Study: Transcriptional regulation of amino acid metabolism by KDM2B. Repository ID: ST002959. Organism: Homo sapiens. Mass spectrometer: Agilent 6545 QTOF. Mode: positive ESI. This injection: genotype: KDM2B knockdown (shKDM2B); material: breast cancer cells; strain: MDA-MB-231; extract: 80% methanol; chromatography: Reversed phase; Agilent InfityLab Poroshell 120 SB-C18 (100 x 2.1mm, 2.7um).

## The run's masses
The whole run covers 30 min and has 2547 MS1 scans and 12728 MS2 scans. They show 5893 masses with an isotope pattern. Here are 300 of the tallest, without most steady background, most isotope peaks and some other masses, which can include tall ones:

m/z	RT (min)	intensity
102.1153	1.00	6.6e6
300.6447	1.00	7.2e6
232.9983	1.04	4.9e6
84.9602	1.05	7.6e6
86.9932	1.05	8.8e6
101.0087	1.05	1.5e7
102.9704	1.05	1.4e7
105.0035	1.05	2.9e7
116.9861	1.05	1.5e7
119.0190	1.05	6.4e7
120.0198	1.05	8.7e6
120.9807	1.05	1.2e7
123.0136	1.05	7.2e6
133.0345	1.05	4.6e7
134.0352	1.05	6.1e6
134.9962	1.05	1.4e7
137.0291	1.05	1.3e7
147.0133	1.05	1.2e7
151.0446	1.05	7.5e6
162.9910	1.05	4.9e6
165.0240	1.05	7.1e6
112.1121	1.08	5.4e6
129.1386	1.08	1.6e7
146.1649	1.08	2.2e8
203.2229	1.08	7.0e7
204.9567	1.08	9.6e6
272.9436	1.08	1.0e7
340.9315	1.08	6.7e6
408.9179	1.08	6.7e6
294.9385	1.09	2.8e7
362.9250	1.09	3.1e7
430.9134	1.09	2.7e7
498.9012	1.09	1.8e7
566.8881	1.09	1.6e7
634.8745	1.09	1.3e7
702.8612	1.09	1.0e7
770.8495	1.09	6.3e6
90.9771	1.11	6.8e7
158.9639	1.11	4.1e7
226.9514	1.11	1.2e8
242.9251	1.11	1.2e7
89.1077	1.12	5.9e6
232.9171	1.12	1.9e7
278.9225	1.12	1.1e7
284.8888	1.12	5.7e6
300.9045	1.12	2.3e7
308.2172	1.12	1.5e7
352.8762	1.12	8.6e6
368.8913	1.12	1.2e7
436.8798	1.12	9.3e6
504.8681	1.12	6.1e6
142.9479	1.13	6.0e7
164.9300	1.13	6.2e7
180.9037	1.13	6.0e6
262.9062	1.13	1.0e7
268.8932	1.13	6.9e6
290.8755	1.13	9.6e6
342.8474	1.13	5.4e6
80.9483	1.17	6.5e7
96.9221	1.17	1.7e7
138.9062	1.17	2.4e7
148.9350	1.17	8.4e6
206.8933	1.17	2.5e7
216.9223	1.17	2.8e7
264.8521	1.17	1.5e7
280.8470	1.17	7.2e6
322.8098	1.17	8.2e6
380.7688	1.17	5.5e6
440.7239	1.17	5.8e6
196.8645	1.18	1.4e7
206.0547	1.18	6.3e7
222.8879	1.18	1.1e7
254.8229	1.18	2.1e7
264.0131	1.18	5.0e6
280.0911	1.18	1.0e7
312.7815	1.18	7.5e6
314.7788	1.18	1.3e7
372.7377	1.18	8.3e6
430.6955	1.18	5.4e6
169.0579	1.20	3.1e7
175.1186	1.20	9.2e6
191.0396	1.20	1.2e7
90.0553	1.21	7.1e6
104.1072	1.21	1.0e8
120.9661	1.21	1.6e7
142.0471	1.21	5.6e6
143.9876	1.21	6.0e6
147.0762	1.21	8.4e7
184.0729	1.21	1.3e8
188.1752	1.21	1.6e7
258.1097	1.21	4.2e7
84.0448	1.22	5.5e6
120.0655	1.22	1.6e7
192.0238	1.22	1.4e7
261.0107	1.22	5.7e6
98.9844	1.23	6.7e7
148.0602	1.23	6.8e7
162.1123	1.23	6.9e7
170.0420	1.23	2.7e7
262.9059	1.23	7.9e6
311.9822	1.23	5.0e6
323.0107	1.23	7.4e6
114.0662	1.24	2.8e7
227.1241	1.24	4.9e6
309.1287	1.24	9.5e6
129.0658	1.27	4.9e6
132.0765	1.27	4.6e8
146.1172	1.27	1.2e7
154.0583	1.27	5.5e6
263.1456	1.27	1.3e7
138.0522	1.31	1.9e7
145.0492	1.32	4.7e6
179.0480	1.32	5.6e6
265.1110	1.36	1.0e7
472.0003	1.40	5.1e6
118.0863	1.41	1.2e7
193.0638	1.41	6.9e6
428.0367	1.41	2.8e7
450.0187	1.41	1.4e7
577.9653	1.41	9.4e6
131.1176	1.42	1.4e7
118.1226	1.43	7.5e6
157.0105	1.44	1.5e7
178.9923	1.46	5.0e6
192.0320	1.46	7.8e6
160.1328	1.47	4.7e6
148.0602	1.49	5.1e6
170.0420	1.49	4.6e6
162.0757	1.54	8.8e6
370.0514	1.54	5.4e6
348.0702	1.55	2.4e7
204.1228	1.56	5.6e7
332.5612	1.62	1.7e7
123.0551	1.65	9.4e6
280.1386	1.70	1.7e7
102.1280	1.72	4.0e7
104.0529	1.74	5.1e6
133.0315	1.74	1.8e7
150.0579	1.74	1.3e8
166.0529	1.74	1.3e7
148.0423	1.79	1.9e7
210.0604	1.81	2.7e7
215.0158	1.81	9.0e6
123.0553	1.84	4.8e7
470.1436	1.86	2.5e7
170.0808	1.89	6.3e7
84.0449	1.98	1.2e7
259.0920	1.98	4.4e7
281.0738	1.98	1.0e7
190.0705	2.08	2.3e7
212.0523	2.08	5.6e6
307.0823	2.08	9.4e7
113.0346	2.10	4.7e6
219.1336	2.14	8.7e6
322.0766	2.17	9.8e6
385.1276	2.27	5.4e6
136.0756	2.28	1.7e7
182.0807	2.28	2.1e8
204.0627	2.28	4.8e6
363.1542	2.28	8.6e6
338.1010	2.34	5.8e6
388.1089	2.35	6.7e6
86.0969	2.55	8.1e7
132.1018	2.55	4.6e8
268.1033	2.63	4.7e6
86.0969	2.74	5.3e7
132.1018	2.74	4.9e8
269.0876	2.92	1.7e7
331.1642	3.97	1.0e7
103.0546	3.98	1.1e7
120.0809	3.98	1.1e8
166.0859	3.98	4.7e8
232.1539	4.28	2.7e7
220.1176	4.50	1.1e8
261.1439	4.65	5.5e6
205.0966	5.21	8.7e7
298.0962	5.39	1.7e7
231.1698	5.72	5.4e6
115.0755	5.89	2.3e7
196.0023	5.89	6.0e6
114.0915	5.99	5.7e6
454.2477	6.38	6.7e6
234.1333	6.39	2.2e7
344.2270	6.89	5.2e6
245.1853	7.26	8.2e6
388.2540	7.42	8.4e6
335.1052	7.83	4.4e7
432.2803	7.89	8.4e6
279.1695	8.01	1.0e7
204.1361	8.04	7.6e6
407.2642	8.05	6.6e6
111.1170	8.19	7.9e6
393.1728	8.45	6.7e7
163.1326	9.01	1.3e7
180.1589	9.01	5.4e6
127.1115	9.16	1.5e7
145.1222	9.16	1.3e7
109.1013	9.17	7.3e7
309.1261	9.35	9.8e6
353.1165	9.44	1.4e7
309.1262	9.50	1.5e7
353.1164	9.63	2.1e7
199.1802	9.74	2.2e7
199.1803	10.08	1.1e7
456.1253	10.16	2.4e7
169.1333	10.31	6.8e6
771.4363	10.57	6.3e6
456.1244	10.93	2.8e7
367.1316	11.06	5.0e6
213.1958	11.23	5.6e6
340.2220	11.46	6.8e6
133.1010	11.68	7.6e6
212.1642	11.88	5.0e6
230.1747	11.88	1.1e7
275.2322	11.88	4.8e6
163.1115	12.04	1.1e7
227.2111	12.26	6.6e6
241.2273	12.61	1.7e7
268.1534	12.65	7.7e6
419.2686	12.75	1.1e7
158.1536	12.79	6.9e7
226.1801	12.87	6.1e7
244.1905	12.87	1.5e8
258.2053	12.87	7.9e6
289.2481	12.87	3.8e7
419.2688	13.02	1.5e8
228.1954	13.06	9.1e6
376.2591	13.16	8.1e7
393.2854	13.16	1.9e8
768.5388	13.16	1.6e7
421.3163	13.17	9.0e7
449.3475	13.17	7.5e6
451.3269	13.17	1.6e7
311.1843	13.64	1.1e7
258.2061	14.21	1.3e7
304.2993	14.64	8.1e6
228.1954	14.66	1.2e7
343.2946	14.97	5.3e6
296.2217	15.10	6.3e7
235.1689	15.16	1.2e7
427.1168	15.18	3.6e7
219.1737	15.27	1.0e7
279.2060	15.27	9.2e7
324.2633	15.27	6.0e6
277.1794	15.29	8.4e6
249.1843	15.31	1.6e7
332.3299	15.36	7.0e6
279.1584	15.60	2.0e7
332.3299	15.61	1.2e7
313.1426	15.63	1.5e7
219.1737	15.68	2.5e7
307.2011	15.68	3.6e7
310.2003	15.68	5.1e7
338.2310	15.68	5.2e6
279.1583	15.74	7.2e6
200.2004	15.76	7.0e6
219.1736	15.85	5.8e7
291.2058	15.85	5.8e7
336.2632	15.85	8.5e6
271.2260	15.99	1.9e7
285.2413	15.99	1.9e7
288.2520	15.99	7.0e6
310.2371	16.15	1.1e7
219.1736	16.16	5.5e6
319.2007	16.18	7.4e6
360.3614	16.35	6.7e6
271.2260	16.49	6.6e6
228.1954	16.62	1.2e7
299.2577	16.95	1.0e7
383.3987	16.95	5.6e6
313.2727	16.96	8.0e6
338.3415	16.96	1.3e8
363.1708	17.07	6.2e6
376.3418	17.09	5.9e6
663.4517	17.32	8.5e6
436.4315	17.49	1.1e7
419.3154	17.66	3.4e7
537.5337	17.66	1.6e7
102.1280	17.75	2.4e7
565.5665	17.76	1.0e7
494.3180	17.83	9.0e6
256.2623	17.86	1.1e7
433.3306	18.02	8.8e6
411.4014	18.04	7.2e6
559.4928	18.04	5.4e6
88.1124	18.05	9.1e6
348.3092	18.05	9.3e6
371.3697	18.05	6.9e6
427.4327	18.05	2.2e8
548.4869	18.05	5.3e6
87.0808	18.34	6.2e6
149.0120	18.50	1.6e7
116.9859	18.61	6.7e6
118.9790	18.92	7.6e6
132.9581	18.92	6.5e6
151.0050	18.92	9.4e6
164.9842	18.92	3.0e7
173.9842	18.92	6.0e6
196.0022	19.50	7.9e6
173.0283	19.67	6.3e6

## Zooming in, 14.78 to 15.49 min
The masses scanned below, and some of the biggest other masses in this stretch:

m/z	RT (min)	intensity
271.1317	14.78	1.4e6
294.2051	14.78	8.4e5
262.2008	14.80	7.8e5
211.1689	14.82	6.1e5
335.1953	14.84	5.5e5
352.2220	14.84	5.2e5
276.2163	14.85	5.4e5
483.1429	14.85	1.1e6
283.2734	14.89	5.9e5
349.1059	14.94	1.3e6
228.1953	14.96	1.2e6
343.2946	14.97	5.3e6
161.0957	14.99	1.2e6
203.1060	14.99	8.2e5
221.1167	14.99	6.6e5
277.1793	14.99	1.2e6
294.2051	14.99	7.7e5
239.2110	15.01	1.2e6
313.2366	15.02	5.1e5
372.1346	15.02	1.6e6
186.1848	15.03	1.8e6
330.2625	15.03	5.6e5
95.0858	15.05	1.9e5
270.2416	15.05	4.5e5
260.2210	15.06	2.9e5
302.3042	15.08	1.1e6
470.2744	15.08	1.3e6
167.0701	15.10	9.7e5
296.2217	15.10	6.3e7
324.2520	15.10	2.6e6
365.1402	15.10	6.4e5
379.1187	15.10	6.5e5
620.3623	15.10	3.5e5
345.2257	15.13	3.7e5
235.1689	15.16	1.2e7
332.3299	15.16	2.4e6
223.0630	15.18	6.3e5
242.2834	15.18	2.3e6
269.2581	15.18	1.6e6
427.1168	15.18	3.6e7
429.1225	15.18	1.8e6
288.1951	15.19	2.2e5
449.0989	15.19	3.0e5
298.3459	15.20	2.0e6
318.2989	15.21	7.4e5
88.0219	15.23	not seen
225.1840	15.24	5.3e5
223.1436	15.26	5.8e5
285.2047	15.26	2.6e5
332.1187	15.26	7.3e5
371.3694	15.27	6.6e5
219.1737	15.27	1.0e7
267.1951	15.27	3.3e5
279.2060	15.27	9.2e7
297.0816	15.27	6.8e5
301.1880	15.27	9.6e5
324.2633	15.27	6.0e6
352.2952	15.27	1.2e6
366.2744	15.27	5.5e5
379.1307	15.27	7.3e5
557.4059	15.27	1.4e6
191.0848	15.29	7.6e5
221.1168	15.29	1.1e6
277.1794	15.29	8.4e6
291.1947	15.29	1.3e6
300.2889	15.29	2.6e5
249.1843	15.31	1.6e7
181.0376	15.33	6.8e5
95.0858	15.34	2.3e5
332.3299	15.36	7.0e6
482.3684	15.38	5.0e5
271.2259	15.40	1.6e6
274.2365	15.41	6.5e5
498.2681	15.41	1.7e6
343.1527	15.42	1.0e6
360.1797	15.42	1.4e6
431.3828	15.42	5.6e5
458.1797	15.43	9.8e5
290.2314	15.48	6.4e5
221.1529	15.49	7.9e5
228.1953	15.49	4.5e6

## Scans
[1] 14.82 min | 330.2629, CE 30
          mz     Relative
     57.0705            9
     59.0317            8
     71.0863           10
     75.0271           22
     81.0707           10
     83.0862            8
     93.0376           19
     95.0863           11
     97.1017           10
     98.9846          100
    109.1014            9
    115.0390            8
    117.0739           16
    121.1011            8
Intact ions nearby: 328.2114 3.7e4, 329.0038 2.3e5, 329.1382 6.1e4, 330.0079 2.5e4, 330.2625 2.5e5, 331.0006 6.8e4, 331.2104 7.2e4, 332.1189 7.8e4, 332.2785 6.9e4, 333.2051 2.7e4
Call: Likely formula C18H32O4 ([M+NH4]+, ion C18H36NO4+). Much of the strong signal is not assigned to this ion.

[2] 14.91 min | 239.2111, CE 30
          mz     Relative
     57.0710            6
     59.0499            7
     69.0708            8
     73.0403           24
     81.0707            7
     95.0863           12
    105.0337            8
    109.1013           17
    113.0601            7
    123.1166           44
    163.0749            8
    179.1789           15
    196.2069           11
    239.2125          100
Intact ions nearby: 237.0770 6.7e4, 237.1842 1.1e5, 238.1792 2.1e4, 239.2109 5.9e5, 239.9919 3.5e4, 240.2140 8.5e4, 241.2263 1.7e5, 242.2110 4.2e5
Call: Mass differences fit HNCO to 196.2069. By mass alone: 109.1013 C8H13+, 95.0863 C7H11+, 81.0707 C6H9+, 73.0403 C2H5N2O+, 59.0499 C3H7O+.

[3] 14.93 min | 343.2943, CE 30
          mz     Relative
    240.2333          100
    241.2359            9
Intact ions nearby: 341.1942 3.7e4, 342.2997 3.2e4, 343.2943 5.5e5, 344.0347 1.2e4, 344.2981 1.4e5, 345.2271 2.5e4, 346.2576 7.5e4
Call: Composition C19H39N2O3+; not identified further. Confidence 1.00. Likely class: Carboxylic acids and derivatives.
Fragment ions:
240.2333 = C15H30NO+ loss of C4H9NO2

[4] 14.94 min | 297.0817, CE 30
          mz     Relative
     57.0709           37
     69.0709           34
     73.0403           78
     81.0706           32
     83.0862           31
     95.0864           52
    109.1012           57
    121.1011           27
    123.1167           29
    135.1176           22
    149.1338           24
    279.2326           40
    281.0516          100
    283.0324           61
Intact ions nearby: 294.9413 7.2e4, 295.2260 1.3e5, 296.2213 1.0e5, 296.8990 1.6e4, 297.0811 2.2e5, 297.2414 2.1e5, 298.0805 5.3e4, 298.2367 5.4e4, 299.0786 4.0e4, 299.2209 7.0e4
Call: By mass alone: 135.1176 C10H15+, 95.0864 C7H11+, 83.0862 C6H11+, 81.0706 C6H9+, 73.0403 C2H5N2O+.

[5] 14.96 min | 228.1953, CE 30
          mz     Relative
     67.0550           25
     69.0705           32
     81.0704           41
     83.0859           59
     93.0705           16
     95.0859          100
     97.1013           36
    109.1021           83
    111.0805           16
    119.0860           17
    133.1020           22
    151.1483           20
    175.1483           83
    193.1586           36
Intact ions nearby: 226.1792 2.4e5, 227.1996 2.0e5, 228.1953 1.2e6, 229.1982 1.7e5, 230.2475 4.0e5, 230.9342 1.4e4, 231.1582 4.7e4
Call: Composition C13H26NO2+; not identified further. Confidence 1.00. Likely class: Fatty Acyls.
Fragment ions:
67.0550 = C5H7+ loss of C8H19NO2
69.0705 = C5H9+ loss of C8H17NO2
81.0704 = C6H9+ loss of C7H17NO2
83.0859 = C6H11+ loss of C7H15NO2
93.0705 = C7H9+
95.0859 = C7H11+ loss of C6H15NO2
97.1013 = C7H13+ loss of C6H13NO2
109.1021 = C8H13+ loss of C5H13NO2
111.0805 = C7H11O+ loss of C6H15NO
119.0860 = C9H11+
133.1020 = C10H13+
151.1483 = C11H19+ loss of C2H7NO2
175.1483 = C13H19+ loss of 2 H2O + NH3
193.1586 = C13H21O+ loss of H2O + NH3

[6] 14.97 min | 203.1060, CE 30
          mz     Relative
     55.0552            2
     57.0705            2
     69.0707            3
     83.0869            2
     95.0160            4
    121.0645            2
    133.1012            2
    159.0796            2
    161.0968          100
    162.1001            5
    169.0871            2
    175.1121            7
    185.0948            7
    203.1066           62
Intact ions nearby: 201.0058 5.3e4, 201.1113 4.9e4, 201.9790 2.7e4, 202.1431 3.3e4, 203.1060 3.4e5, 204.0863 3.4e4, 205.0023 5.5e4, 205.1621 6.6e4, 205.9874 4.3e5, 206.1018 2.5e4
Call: Composition C13H15O2+; not identified further. Confidence 0.98.
Fragment ions:
161.0968 = C11H13O+ loss of C2H2O
175.1121 = C12H15O+ loss of CO
203.1066 = C13H15O2+ precursor

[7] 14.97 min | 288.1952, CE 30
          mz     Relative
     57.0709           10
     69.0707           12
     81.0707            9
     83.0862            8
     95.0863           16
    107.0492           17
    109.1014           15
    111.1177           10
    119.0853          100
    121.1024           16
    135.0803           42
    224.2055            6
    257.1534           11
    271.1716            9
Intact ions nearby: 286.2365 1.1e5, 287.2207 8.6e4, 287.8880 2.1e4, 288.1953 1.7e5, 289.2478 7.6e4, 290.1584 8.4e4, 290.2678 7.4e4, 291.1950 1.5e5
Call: Likely formula C18H22O2 ([M+NH4]+, ion C18H26NO2+). Confidence 0.96.
Fragment ions:
57.0709 = C4H9+
69.0707 = C5H9+
81.0707 = C6H9+
83.0862 = C6H11+
95.0863 = C7H11+ loss of C11H15NO2
107.0492 = C7H7O+ loss of C11H19NO
109.1014 = C8H13+ loss of C10H13NO2
111.1177 = C8H15+ loss of C10H11NO2
119.0853 = C9H11+ loss of C9H15NO2
121.1024 = C9H13+ loss of C9H13NO2
135.0803 = C9H11O+ loss of C9H15NO
Possible structures for C18H22O2 [M+NH4]+ (probability):
0.16 Dicumyl peroxide, CC(C)(OOC(C)(C)c1ccccc1)c1ccccc1
0.84 not listed

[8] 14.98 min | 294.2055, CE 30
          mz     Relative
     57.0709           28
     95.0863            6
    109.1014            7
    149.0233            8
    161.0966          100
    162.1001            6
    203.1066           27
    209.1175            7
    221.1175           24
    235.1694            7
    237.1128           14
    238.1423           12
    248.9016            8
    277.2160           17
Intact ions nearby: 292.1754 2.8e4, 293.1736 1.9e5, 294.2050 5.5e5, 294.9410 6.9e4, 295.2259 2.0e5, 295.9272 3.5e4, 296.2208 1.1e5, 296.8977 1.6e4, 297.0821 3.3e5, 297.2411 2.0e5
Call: Likely formula C17H24O3 ([M+NH4]+, ion C17H28NO3+). Confidence 0.97.
Fragment ions:
57.0709 = C4H9+
95.0863 = C7H11+ loss of C10H17NO3
109.1014 = C8H13+ loss of C9H15NO3
149.0233 = C8H5O3+
161.0966 = C11H13O+ loss of C6H15NO2
209.1175 = C12H17O3+ loss of C5H11N
221.1175 = C13H17O3+ loss of C4H11N
235.1694 = C15H23O2+ loss of C2H5NO

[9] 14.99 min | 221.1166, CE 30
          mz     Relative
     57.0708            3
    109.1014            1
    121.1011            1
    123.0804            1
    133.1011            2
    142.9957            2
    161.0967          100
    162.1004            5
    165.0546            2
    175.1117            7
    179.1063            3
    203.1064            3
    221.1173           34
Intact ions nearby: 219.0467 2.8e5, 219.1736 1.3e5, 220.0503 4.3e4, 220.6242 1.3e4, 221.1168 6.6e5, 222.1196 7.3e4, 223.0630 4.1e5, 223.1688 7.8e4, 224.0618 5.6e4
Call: Appears at about the same time as scan 8, which has this ion among its fragments, so it may be a piece broken off in the ion source. Without that clue: Composition C13H17O3+; not identified further. Confidence 1.00.
Fragment ions:
161.0967 = C11H13O+ loss of C2H4O2
175.1117 = C12H15O+ loss of CH2O2
221.1173 = C13H17O3+ precursor

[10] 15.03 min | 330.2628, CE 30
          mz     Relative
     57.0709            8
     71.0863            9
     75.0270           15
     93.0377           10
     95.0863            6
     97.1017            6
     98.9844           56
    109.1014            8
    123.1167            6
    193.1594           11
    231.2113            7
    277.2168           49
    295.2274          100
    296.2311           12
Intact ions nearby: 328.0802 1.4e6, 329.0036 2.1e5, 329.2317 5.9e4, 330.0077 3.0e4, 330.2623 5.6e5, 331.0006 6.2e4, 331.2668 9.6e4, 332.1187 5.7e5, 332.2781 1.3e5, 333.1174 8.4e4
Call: Likely formula C18H32O4 ([M+NH4]+, ion C18H36NO4+). Confidence 0.90.
Fragment ions:
57.0709 = C4H9+
71.0863 = C5H11+
95.0863 = C7H11+
97.1017 = C7H13+
109.1014 = C8H13+
123.1167 = C9H15+
231.2113 = C17H27+
277.2168 = C18H29O2+ loss of 2 H2O + NH3
295.2274 = C18H31O3+ loss of H2O + NH3

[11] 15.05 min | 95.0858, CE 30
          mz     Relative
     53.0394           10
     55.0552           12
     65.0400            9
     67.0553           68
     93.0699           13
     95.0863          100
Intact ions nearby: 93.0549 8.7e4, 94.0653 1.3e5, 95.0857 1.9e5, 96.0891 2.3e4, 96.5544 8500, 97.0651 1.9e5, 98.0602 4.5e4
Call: Mass differences fit C2H4 to 67.0553, C3H6 to 53.0394. By mass alone: 93.0699 C7H9+.

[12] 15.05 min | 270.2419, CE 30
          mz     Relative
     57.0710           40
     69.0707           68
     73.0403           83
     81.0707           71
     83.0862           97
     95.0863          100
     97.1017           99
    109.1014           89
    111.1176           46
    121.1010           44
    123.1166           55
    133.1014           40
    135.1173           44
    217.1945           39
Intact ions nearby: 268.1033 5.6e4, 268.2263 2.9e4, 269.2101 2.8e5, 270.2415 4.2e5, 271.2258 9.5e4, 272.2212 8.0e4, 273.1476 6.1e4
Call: Composition C16H32NO2+; not identified further. Confidence 0.99.
Fragment ions:
57.0710 = C4H9+
69.0707 = C5H9+
81.0707 = C6H9+ loss of C10H23NO2
83.0862 = C6H11+ loss of C10H21NO2
95.0863 = C7H11+ loss of C9H21NO2
97.1017 = C7H13+ loss of C9H19NO2
109.1014 = C8H13+ loss of C8H19NO2
111.1176 = C8H15+ loss of C8H17NO2
121.1010 = C9H13+
123.1166 = C9H15+ loss of C7H17NO2
133.1014 = C10H13+
135.1173 = C10H15+

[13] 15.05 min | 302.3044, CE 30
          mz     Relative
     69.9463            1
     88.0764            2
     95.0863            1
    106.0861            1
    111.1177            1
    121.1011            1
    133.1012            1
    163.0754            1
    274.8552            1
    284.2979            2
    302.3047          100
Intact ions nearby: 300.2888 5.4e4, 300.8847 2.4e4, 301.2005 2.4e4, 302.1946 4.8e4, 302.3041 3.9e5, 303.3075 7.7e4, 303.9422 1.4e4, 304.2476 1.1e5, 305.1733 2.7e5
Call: Composition C18H40NO2+; not identified further.

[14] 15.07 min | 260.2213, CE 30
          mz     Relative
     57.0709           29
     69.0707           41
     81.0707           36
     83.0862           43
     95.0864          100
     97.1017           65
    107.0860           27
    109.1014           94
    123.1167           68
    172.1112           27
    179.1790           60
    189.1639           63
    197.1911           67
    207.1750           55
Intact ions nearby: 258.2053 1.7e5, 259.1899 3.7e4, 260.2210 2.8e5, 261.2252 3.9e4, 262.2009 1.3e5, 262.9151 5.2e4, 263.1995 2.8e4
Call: Likely formula C14H26O3 ([M+NH4]+, ion C14H30NO3+). Confidence 0.96.
Fragment ions:
57.0709 = C4H9+
69.0707 = C5H9+ loss of C9H21NO3
81.0707 = C6H9+
83.0862 = C6H11+ loss of C8H19NO3
95.0864 = C7H11+
97.1017 = C7H13+ loss of C7H17NO3
107.0860 = C8H11+
109.1014 = C8H13+
123.1167 = C9H15+
189.1639 = C14H21+
197.1911 = C13H25O+ loss of CH5NO2
207.1750 = C14H23O+ loss of 2 H2O + NH3

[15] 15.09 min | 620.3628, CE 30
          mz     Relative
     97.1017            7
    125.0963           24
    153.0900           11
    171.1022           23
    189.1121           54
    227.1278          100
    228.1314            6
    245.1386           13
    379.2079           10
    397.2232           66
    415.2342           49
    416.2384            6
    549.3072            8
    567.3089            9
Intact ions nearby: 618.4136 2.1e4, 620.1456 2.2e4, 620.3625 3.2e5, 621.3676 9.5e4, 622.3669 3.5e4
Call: Best ion formula, uncertain: C30H54NO12+.
Fragment ions:
97.1017 = C7H13+
125.0963 = C8H13O+
171.1022 = C9H15O3+
189.1121 = C9H17O4+
227.1278 = C12H19O4+
245.1386 = C12H21O5+
397.2232 = C21H33O7+
415.2342 = C21H35O8+
549.3072 = C30H45O9+

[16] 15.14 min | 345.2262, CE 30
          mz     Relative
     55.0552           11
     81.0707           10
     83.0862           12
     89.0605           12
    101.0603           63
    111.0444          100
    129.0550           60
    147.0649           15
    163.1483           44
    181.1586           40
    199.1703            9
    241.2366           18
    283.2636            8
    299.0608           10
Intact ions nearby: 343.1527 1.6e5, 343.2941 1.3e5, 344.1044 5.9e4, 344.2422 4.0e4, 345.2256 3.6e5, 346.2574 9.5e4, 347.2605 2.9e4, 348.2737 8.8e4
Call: Likely formula C18H32O6 ([M+H]+, ion C18H33O6+). Confidence 0.97.
Fragment ions:
55.0552 = C4H7+
81.0707 = C6H9+
83.0862 = C6H11+
89.0605 = C4H9O2+
101.0603 = C5H9O2+
111.0444 = C6H7O2+
129.0550 = C6H9O3+
147.0649 = C6H11O4+ loss of C12H22O2
163.1483 = C12H19+ loss of C6H14O6
181.1586 = C12H21O+ loss of C6H12O5
199.1703 = C12H23O2+ loss of C6H10O4
Possible structures for C18H32O6 [M+H]+ (probability):
0.13 O=C(O)CCCCCCCCCCCOC(=O)CCCCC(=O)O (in silico)
0.87 not listed

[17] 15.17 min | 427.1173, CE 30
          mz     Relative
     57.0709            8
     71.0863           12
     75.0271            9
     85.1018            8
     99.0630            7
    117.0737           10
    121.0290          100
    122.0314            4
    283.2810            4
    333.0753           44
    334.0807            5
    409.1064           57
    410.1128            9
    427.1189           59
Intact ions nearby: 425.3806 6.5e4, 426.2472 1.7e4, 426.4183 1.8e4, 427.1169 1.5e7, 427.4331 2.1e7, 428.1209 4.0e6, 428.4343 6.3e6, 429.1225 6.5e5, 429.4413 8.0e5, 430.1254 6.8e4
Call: By mass alone: 85.1018 C6H13+, 71.0863 C5H11+. The spectrum may be mixed.

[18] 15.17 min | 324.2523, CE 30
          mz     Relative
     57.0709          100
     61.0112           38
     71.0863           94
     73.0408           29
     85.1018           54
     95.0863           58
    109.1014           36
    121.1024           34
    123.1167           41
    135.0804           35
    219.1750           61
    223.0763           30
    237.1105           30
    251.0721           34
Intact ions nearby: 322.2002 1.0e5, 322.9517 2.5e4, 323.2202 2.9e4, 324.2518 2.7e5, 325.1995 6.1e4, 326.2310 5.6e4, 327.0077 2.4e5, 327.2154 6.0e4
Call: Composition C19H34NO3+; not identified further. Confidence 0.98.
Fragment ions:
57.0709 = C4H9+
71.0863 = C5H11+
85.1018 = C6H13+
95.0863 = C7H11+
109.1014 = C8H13+
121.1024 = C9H13+
123.1167 = C9H15+
135.0804 = C9H11O+ loss of C10H23NO2
219.1750 = C15H23O+ loss of C4H11NO2

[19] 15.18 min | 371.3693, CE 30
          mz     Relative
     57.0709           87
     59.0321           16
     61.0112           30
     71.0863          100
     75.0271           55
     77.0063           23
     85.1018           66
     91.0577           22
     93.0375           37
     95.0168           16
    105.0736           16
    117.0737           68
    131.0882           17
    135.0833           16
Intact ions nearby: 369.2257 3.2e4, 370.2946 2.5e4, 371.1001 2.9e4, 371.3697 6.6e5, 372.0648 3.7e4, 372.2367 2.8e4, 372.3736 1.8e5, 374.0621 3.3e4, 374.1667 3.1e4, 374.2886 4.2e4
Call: By mass alone: 85.1018 C6H13+, 71.0863 C5H11+.

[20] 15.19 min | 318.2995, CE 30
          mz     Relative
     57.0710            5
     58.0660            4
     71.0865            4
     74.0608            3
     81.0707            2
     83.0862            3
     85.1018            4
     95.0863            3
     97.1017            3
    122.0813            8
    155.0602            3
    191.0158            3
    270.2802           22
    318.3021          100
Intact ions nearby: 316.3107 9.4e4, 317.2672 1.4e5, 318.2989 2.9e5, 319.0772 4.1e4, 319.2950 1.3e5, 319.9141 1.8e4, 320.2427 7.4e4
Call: Composition C18H40NO3+; not identified further. Confidence 0.96.
Fragment ions:
57.0710 = C4H9+
58.0660 = C3H8N+
71.0865 = C5H11+
74.0608 = C3H8NO+
81.0707 = C6H9+
83.0862 = C6H11+
85.1018 = C6H13+
95.0863 = C7H11+
97.1017 = C7H13+
122.0813 = C4H12NO3+ loss of C14H28
270.2802 = C17H36NO+ loss of CH4O2
318.3021 = C18H40NO3+ precursor

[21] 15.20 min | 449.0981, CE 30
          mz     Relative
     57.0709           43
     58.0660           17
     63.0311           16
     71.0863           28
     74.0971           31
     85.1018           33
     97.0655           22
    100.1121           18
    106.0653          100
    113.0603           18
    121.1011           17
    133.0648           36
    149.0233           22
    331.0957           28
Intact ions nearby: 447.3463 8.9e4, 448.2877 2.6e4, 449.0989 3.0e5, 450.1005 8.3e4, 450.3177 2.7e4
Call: By mass alone: 133.0648 C9H9O+, 121.1011 C9H13+, 113.0603 C6H9O2+, 106.0653 C7H8N+, 100.1121 C6H14N+, 97.0655 C6H9O+, 85.1018 C6H13+, 74.0971 C4H12N+, 71.0863 C5H11+.

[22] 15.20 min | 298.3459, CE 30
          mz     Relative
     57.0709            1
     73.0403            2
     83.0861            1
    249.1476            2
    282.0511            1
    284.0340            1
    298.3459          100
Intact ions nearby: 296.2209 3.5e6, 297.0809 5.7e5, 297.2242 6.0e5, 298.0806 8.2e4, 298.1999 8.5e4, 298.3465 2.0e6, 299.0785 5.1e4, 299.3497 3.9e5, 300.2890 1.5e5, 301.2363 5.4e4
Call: By mass alone: 83.0861 C6H11+, 73.0403 C2H5N2O+.

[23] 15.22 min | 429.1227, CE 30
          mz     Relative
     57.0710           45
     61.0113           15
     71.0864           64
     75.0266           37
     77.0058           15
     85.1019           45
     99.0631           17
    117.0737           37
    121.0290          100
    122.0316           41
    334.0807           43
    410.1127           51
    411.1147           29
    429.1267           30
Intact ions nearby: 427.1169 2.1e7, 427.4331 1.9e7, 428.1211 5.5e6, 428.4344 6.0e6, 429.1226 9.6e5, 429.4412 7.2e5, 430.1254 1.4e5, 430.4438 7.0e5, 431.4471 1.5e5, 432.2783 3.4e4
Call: By mass alone: 85.1019 C6H13+. The spectrum may be mixed.

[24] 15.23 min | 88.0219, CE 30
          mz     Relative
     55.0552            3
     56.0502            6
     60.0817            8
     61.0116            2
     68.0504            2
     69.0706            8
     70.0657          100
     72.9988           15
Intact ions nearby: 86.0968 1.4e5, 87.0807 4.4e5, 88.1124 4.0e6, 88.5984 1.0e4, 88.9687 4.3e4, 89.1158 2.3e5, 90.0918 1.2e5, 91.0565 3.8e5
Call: No annotation.

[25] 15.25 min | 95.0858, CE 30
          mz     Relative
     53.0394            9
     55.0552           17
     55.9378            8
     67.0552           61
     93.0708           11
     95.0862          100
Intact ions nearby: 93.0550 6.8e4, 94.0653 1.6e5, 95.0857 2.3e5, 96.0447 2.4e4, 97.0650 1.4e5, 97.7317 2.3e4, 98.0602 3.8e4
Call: Composition C7H11+; not identified further. Confidence 1.00.
Fragment ions:
53.0394 = C4H5+ loss of C3H6
55.0552 = C4H7+ loss of C3H4
67.0552 = C5H7+ loss of C2H4
95.0862 = C7H11+ precursor

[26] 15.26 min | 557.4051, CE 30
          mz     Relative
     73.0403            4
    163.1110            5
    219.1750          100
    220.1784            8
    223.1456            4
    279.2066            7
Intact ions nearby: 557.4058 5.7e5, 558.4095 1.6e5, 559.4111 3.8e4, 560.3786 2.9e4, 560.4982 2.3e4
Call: Composition C32H53N4O4+; not identified further. Confidence 0.97. Likely class: Benzene and substituted derivatives.
Fragment ions:
219.1750 = C15H23O+
Possible structures for C16H26N2O2 [2M+H]+ (probability):
0.29 (3,5-ditert-butyl-4-hydroxyphenyl)methylurea, CC(C)(C)c1cc(CNC(N)=O)cc(C(C)(C)C)c1O
0.10 CN(Cc1cc(C(C)(C)C)c(O)c(C(C)(C)C)c1)N=O (in silico)
0.61 not listed

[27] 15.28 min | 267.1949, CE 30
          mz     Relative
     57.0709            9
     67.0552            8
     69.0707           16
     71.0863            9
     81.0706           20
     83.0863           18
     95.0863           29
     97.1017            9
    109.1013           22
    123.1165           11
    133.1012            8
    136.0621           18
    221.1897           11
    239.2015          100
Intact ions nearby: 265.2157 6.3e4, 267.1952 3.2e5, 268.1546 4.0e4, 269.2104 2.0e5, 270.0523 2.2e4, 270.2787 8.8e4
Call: Composition C16H27O3+; not identified further. Confidence 1.00.
Fragment ions:
57.0709 = C4H9+
67.0552 = C5H7+
69.0707 = C5H9+ loss of C11H18O3
71.0863 = C5H11+ loss of C11H16O3
81.0706 = C6H9+ loss of C10H18O3
83.0863 = C6H11+ loss of C10H16O3
95.0863 = C7H11+ loss of C9H16O3
97.1017 = C7H13+ loss of C9H14O3
109.1013 = C8H13+ loss of C8H14O3
123.1165 = C9H15+ loss of C7H12O3
133.1012 = C10H13+ loss of C6H14O3
239.2015 = C15H27O2+ loss of CO

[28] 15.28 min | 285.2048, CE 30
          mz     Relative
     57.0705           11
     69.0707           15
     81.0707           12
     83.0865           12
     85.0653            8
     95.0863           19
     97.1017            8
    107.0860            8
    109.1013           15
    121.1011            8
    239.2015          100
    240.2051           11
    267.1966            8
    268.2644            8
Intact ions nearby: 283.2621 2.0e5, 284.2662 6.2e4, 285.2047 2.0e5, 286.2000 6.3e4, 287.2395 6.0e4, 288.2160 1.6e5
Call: Likely formula C16H28O4 ([M+H]+, ion C16H29O4+). Confidence 0.80.
Fragment ions:
57.0705 = C4H9+
69.0707 = C5H9+
81.0707 = C6H9+
83.0865 = C6H11+
85.0653 = C5H9O+
95.0863 = C7H11+ loss of C9H18O4
97.1017 = C7H13+ loss of C9H16O4
107.0860 = C8H11+ loss of C8H18O4
109.1013 = C8H13+ loss of C8H16O4
121.1011 = C9H13+ loss of C7H16O4
239.2015 = C15H27O2+ loss of CH2O2
267.1966 = C16H27O3+ loss of H2O

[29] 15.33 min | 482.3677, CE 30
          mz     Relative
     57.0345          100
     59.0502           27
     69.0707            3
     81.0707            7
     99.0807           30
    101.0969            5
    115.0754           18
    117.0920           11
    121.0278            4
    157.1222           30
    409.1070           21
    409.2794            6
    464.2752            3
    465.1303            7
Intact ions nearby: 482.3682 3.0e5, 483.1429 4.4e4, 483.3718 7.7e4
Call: By mass alone: 115.0754 C6H11O2+, 99.0807 C6H11O+.

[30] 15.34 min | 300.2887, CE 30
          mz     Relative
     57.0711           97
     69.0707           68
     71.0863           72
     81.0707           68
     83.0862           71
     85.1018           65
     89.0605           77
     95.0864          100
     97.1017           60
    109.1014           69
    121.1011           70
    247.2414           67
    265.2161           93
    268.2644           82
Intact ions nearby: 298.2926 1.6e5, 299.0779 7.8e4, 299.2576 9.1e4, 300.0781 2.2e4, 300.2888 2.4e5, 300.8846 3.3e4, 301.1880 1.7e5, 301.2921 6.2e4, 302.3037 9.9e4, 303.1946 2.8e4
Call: Composition C18H38NO2+; not identified further. Confidence 1.00.
Fragment ions:
57.0711 = C4H9+
69.0707 = C5H9+
71.0863 = C5H11+
81.0707 = C6H9+
83.0862 = C6H11+
85.1018 = C6H13+
95.0864 = C7H11+
97.1017 = C7H13+
109.1014 = C8H13+
121.1011 = C9H13+
268.2644 = C17H34NO+ loss of CH4O

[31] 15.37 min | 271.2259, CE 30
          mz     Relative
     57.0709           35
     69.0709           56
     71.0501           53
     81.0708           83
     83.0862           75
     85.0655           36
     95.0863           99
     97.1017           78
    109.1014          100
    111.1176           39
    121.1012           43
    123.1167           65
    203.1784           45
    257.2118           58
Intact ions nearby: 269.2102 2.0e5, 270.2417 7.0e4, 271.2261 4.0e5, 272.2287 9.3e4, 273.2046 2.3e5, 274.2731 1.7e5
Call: Likely formula C16H30O3 ([M+H]+, ion C16H31O3+). Confidence 0.78.
Fragment ions:
57.0709 = C4H9+
69.0709 = C5H9+
71.0501 = C4H7O+
81.0708 = C6H9+ loss of C10H22O3
83.0862 = C6H11+ loss of C10H20O3
85.0655 = C5H9O+ loss of C11H22O2
95.0863 = C7H11+ loss of C9H20O3
97.1017 = C7H13+ loss of C9H18O3
109.1014 = C8H13+ loss of C8H18O3
111.1176 = C8H15+ loss of C8H16O3
121.1012 = C9H13+
123.1167 = C9H15+ loss of C7H16O3
257.2118 = C15H29O3+ loss of CH2

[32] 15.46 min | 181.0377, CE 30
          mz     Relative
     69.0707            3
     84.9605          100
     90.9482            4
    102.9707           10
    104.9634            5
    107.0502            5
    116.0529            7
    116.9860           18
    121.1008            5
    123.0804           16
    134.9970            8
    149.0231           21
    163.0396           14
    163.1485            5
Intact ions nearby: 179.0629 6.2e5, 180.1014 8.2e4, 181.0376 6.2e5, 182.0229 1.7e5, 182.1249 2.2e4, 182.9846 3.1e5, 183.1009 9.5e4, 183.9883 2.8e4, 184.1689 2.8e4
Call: Likely metal adduct ion. Confidence 0.58.

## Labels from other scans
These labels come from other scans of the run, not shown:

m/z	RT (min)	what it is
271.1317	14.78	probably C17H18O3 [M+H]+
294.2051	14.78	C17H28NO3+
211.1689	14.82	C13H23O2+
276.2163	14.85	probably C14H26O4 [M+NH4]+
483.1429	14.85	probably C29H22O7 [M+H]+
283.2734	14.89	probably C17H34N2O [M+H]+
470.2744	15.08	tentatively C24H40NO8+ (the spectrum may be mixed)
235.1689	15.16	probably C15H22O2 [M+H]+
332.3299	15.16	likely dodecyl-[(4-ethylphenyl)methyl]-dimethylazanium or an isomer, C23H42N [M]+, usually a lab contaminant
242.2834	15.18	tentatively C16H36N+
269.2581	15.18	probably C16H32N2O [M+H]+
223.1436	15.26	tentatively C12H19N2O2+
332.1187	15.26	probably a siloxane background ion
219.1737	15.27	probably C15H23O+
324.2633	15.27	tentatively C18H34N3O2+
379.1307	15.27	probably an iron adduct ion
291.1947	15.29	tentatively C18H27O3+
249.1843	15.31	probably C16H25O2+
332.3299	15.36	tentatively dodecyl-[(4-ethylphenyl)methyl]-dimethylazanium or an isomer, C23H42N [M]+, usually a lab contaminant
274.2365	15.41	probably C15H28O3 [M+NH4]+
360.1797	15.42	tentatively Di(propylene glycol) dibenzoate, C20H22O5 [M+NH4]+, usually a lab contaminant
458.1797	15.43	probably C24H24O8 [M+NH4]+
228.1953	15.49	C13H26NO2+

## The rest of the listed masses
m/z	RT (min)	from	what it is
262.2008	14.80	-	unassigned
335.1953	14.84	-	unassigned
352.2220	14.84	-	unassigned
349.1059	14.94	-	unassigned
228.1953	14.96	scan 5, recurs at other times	C13H26NO2+ (perhaps background, or a peak's tail)
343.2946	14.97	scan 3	C19H39N2O3+
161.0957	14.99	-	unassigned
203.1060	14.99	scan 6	C13H15O2+
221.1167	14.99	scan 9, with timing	C13H17O3+, probably an in-source fragment of the molecule that gives 294.2051 (C17H24O3)
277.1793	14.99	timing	probably [M+H]+ of the molecule that gives 294.2051 (C17H24O3)
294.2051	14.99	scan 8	probably C17H24O3 [M+NH4]+
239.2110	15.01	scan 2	unassigned
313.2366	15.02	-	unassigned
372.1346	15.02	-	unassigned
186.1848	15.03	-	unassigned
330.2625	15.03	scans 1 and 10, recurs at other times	probably C18H32O4 [M+NH4]+ (the spectrum may be mixed) (perhaps background, or a peak's tail)
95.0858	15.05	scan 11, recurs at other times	unassigned (perhaps background, or a peak's tail)
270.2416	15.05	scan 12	C16H32NO2+
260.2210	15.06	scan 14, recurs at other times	probably C14H26O3 [M+NH4]+ (perhaps background, or a peak's tail)
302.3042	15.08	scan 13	probably C18H40NO2+
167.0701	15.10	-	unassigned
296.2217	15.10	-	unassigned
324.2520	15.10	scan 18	C19H34NO3+
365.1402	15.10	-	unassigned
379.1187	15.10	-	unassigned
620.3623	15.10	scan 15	tentatively C30H54NO12+
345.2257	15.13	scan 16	probably C18H32O6 [M+H]+
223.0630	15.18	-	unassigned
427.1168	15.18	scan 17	unassigned
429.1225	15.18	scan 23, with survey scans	probably an isotope peak of 427.1168
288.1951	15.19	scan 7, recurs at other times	probably C18H22O2 [M+NH4]+ (perhaps background, or a peak's tail)
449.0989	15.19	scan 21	unassigned
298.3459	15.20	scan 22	unassigned
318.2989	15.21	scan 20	C18H40NO3+
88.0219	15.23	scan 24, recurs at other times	unassigned (perhaps background, or a peak's tail)
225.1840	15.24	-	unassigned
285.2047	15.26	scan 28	probably C16H28O4 [M+H]+
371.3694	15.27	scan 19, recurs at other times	unassigned (perhaps background, or a peak's tail)
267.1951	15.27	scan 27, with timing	probably [M+H-H2O]+ of the molecule that gives 285.2047 (C16H28O4)
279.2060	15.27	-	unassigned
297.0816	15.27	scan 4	unassigned
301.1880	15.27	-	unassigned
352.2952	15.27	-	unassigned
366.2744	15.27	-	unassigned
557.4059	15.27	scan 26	C32H53N4O4+
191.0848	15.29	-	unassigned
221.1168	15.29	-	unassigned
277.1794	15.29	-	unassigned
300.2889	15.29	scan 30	C18H38NO2+
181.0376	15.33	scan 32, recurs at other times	probably a metal adduct ion (perhaps background, or a peak's tail)
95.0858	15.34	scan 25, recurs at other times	C7H11+ (perhaps background, or a peak's tail)
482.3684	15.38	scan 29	unassigned
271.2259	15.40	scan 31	probably C16H30O3 [M+H]+
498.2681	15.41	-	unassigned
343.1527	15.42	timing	probably [M+H]+ of the molecule that gives 360.1797 (tentatively Di(propylene glycol) dibenzoate), usually a lab contaminant
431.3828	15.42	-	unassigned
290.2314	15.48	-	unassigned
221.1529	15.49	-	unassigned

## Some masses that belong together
- At 14.99 min, 3 masses probably come from one molecule, C17H24O3: 294.2051 [M+NH4]+, 277.1793 [M+H]+ and 221.1167 fragment.
- At 15.26 min, 2 masses probably come from one molecule, C16H28O4: 285.2047 [M+H]+ and 267.1951 [M+H-H2O]+.
- At 15.42 min, 2 masses probably come from one molecule, tentatively Di(propylene glycol) dibenzoate (C20H22O5), usually a lab contaminant: 360.1797 [M+NH4]+ and 343.1527 [M+H]+.